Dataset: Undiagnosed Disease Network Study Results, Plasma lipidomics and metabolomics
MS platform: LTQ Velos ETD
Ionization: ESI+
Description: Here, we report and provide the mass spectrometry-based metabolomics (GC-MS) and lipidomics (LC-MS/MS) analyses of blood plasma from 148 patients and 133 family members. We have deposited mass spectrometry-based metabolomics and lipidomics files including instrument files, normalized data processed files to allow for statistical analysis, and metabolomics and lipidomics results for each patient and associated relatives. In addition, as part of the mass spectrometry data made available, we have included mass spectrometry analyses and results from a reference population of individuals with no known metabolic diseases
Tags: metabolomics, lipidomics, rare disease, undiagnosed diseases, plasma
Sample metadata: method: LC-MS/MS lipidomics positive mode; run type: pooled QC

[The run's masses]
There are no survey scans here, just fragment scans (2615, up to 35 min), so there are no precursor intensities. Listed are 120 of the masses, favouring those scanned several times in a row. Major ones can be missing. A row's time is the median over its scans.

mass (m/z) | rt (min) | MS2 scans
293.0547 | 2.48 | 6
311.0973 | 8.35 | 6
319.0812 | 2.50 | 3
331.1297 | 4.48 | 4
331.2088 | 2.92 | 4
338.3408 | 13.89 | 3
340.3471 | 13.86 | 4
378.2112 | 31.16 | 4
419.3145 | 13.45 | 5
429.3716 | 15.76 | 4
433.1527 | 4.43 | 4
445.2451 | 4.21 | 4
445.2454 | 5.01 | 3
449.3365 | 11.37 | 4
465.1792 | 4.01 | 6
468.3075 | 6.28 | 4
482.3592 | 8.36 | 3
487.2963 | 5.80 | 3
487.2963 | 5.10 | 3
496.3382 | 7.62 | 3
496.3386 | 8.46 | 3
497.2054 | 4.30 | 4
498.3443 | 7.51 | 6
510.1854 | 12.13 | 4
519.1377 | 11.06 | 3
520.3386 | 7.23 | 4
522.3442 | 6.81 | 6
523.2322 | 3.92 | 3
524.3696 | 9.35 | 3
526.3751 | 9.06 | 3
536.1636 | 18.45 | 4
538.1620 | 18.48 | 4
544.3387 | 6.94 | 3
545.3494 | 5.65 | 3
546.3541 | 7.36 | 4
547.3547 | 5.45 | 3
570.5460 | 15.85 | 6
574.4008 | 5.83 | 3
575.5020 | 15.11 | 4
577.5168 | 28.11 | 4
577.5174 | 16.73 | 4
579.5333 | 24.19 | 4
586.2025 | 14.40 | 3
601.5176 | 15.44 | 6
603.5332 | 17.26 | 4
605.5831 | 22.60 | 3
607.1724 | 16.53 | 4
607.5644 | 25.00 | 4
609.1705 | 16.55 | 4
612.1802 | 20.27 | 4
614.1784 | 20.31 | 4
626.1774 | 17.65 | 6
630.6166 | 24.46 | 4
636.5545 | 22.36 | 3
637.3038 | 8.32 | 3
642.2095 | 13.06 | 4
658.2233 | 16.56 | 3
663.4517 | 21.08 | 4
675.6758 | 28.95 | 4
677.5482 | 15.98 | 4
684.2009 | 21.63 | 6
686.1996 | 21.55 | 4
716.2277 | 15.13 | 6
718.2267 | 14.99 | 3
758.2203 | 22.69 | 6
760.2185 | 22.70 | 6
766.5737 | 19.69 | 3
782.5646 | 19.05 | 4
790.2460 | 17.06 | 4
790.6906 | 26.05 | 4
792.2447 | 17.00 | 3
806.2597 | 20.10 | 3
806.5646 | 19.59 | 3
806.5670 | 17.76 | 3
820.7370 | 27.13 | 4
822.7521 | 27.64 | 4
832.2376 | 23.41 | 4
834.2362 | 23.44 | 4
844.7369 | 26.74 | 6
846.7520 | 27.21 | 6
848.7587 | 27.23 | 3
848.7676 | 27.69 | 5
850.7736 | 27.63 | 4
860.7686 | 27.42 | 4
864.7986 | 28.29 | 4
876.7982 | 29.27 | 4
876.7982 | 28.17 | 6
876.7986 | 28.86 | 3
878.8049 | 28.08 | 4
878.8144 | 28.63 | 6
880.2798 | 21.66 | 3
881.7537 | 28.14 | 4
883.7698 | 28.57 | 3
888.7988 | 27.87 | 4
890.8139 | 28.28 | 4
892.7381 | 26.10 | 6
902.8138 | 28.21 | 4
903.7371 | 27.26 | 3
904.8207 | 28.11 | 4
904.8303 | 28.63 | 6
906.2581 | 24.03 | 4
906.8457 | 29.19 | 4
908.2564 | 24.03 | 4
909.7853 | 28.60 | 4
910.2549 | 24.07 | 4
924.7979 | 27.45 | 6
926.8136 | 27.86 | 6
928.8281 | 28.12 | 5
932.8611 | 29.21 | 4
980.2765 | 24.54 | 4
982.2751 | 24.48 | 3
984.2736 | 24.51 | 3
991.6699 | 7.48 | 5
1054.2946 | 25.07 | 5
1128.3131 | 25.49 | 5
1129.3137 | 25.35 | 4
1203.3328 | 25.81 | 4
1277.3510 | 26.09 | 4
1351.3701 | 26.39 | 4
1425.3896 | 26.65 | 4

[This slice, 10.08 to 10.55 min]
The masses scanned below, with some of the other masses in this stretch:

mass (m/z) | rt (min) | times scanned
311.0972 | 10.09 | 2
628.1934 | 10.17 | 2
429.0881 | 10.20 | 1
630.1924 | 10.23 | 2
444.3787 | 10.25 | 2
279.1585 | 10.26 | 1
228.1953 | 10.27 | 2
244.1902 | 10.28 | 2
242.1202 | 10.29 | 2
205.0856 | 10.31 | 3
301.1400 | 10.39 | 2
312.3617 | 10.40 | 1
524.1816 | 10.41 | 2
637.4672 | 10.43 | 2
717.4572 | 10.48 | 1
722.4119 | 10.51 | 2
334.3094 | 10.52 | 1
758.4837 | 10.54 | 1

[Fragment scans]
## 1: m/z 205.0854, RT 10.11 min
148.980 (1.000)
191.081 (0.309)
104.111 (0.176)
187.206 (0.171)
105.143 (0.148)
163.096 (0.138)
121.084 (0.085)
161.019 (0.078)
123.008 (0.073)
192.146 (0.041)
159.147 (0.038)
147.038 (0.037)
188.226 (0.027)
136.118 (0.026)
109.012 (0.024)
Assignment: Tentative composition C12H13O3+. This scan alone may not settle the call. Some main peaks are unassigned, so the spectrum may be mixed.

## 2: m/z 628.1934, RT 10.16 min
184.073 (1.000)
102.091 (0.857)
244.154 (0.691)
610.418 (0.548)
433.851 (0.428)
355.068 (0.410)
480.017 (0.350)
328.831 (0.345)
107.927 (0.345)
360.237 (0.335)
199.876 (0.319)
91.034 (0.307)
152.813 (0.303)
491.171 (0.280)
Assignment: Likely siloxane background ion. This scan alone may not settle the call.

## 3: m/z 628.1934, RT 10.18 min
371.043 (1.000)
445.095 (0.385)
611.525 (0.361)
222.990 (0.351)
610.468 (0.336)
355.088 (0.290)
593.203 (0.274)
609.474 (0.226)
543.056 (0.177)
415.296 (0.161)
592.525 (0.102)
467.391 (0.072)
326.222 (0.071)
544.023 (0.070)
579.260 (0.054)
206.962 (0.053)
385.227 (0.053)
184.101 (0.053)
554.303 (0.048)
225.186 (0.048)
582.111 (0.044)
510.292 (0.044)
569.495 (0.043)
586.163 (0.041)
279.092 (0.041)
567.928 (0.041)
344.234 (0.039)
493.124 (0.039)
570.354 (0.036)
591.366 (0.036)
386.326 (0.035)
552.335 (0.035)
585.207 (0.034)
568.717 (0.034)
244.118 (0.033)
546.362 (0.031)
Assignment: Likely siloxane background ion. This scan alone may not settle the call.

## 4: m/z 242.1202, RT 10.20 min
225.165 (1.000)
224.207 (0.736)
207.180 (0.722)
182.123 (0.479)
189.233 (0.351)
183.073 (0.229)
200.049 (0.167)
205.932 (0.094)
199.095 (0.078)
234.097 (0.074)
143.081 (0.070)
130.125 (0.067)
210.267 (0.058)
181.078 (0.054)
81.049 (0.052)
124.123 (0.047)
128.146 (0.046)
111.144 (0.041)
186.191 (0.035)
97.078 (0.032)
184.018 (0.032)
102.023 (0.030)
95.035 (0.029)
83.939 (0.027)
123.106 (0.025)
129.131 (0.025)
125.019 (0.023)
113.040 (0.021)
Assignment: Tentative composition C12H20NO2S+. This scan alone may not settle the call. Some main peaks are unassigned, so the spectrum may be mixed.

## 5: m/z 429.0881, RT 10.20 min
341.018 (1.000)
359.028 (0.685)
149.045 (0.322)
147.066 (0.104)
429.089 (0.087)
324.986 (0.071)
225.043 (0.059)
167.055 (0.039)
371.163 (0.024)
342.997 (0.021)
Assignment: Likely siloxane background ion.

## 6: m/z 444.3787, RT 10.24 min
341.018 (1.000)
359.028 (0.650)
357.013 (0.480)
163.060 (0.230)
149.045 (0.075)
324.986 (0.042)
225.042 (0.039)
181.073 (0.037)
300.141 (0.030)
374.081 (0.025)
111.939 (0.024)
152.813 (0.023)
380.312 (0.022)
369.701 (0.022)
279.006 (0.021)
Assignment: Likely siloxane background ion.

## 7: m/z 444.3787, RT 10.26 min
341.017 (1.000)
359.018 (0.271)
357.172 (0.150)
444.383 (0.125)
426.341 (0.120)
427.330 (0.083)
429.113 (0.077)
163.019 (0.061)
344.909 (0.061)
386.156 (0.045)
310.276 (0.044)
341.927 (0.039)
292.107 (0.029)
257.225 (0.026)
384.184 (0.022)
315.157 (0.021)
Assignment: Likely siloxane background ion. This scan alone may not settle the call.

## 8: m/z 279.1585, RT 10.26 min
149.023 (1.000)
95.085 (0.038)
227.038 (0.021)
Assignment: Tentatively Dibutyl phthalate, CCCCOC(=O)c1ccccc1C(=O)OCCCC or a related isomer (C16H22O4, [M+H]+). Class: Benzene and substituted derivatives.
Peak formulas, by exact mass: 149.023 = C8H5O3+ (C8H18O lost)

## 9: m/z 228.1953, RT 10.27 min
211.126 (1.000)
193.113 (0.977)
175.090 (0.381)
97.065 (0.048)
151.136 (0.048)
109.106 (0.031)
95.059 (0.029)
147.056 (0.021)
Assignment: Tentative composition C13H26NO2+. Some main peaks are unassigned, so the spectrum may be mixed.

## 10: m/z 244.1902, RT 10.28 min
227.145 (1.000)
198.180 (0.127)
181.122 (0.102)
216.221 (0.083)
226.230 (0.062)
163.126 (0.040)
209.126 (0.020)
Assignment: Tentative composition C13H26NO3+. This scan alone may not settle the call. Some main peaks are unassigned, so the spectrum may be mixed.

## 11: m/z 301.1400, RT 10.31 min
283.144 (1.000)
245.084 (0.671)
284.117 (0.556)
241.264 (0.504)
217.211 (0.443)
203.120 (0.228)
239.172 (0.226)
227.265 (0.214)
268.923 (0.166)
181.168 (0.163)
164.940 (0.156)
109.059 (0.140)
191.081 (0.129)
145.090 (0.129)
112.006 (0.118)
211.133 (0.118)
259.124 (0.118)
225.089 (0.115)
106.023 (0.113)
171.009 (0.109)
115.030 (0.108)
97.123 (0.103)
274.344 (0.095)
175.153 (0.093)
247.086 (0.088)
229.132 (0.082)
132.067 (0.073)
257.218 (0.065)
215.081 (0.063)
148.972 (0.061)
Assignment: Tentative composition C16H22NaO4+. This scan alone may not settle the call.

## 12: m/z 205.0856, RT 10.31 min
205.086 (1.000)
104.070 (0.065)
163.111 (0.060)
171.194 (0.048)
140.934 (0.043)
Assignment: Tentative composition C12H13O3+.

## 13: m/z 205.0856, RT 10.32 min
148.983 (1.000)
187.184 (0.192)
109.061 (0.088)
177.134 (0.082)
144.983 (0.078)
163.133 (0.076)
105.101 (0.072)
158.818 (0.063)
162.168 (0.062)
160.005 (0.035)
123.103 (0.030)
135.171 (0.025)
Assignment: Ion formula C12H13O3+; adduct and structure open. This scan alone may not settle the call. Some main peaks are unassigned, so the spectrum may be mixed.

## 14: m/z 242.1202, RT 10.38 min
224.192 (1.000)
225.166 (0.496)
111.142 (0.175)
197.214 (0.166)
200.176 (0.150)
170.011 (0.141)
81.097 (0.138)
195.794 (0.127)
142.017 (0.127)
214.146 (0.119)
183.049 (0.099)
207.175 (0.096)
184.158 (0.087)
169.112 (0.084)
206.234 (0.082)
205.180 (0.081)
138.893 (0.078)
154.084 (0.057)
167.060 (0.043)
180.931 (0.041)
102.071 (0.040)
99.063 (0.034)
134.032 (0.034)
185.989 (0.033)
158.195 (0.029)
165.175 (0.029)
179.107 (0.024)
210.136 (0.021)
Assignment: Tentative composition C12H20NO2S+. This scan alone may not settle the call. Some main peaks are unassigned, so the spectrum may be mixed.

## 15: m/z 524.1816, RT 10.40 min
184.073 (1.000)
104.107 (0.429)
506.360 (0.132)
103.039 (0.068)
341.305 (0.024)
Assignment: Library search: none. No confident formula. Fragments with one fitting formula: 104.107 C5H14NO+, 103.039 C4H7O3+. Commonly read as 104.107 (choline), though other structures fit.

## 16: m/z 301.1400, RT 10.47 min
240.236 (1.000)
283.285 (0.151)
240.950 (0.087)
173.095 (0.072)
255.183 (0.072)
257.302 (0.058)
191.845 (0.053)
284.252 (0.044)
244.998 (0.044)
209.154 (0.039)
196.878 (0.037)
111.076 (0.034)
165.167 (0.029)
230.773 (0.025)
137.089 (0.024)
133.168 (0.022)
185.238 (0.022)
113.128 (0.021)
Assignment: Tentative composition C16H22NaO4+.

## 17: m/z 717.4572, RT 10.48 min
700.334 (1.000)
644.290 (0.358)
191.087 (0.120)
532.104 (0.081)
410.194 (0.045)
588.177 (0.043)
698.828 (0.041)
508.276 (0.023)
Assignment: Tentative composition C42H61N4O6+. This scan alone may not settle the call. Some main peaks are unassigned, so the spectrum may be mixed.

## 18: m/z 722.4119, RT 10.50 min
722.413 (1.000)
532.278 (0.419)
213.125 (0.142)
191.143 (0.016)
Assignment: [M+Na]+ of C42H57N3O6; best candidate, uncertain: Antioxidant TH-1790, Cc1cc(C(C)(C)C)c(O)c(C)c1Cn1c(=O)n(Cc2c(C)cc(C(C)(C)C)c(O)c2C)c(=O)n(Cc2c(C)cc(C(C)(C)C)c(O)c2C)c1=O. Class: Benzene and substituted derivatives.
Candidates for C42H57N3O6 [M+Na]+, with the chance of each: 57% Antioxidant TH-1790, Cc1cc(C(C)(C)C)c(O)c(C)c1Cn1c(=O)n(Cc2c(C)cc(C(C)(C)C)c(O)c2C)c(=O)n(Cc2c(C)cc(C(C)(C)C)c(O)c2C)c1=O; 4% CCc1cc(Cn2c(=O)n(Cc3cc(CC)c(O)c(C(C)(C)C)c3)c(=O)n(Cc3cc(CC)c(O)c(C(C)(C)C)c3)c2=O)cc(C(C)(C)C)c1O; 4% CC(C)c1cc(Cn2c(=O)n(Cc3cc(C(C)C)c(O)c(C(C)C)c3)c(=O)n(Cc3cc(C(C)C)c(O)c(C(C)C)c3)c2=O)cc(C(C)C)c1O; 35% none of these
Peak formulas, by exact mass: 722.413 = precursor; 213.125 = C13H18NaO+

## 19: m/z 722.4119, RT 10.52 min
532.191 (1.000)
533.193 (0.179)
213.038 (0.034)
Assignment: Tentative composition C42H57N3NaO6+. This scan alone may not settle the call. Some main peaks are unassigned, so the spectrum may be mixed.

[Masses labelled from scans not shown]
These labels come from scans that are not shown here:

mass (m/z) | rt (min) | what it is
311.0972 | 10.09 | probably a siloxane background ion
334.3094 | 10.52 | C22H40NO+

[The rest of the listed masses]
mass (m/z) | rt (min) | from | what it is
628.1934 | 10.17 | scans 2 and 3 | probably a siloxane background ion
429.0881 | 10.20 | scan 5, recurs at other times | probably a siloxane background ion (perhaps background, or a peak's tail)
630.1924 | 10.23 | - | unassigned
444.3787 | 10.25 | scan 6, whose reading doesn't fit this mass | unassigned
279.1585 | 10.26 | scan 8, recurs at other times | tentatively Dibutyl phthalate or an isomer, C16H22O4 [M+H]+, usually a lab contaminant (perhaps background, or a peak's tail)
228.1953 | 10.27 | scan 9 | tentatively C13H26NO2+ (the spectrum may be mixed)
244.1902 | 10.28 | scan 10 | tentatively C13H26NO3+ (the spectrum may be mixed)
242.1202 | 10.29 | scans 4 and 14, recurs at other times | tentatively C12H20NO2S+ (the spectrum may be mixed) (perhaps background, or a peak's tail)
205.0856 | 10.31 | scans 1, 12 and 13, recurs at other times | tentatively C12H13O3+ (the spectrum may be mixed) (perhaps background, or a peak's tail)
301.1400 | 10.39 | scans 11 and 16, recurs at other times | tentatively C16H22NaO4+ (perhaps background, or a peak's tail)
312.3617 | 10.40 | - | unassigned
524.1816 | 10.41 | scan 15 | unassigned
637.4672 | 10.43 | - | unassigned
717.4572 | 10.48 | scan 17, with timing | probably [M+NH4]+ of the molecule that gives 722.4119 (tentatively Antioxidant TH-1790), usually a lab contaminant
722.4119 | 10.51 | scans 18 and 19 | tentatively Antioxidant TH-1790, C42H57N3O6 [M+Na]+, usually a lab contaminant
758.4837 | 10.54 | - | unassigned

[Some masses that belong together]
- At 10.51 min, 2 masses probably come from one molecule, tentatively Antioxidant TH-1790 (C42H57N3O6), usually a lab contaminant: 722.4119 [M+Na]+ and 717.4572 [M+NH4]+.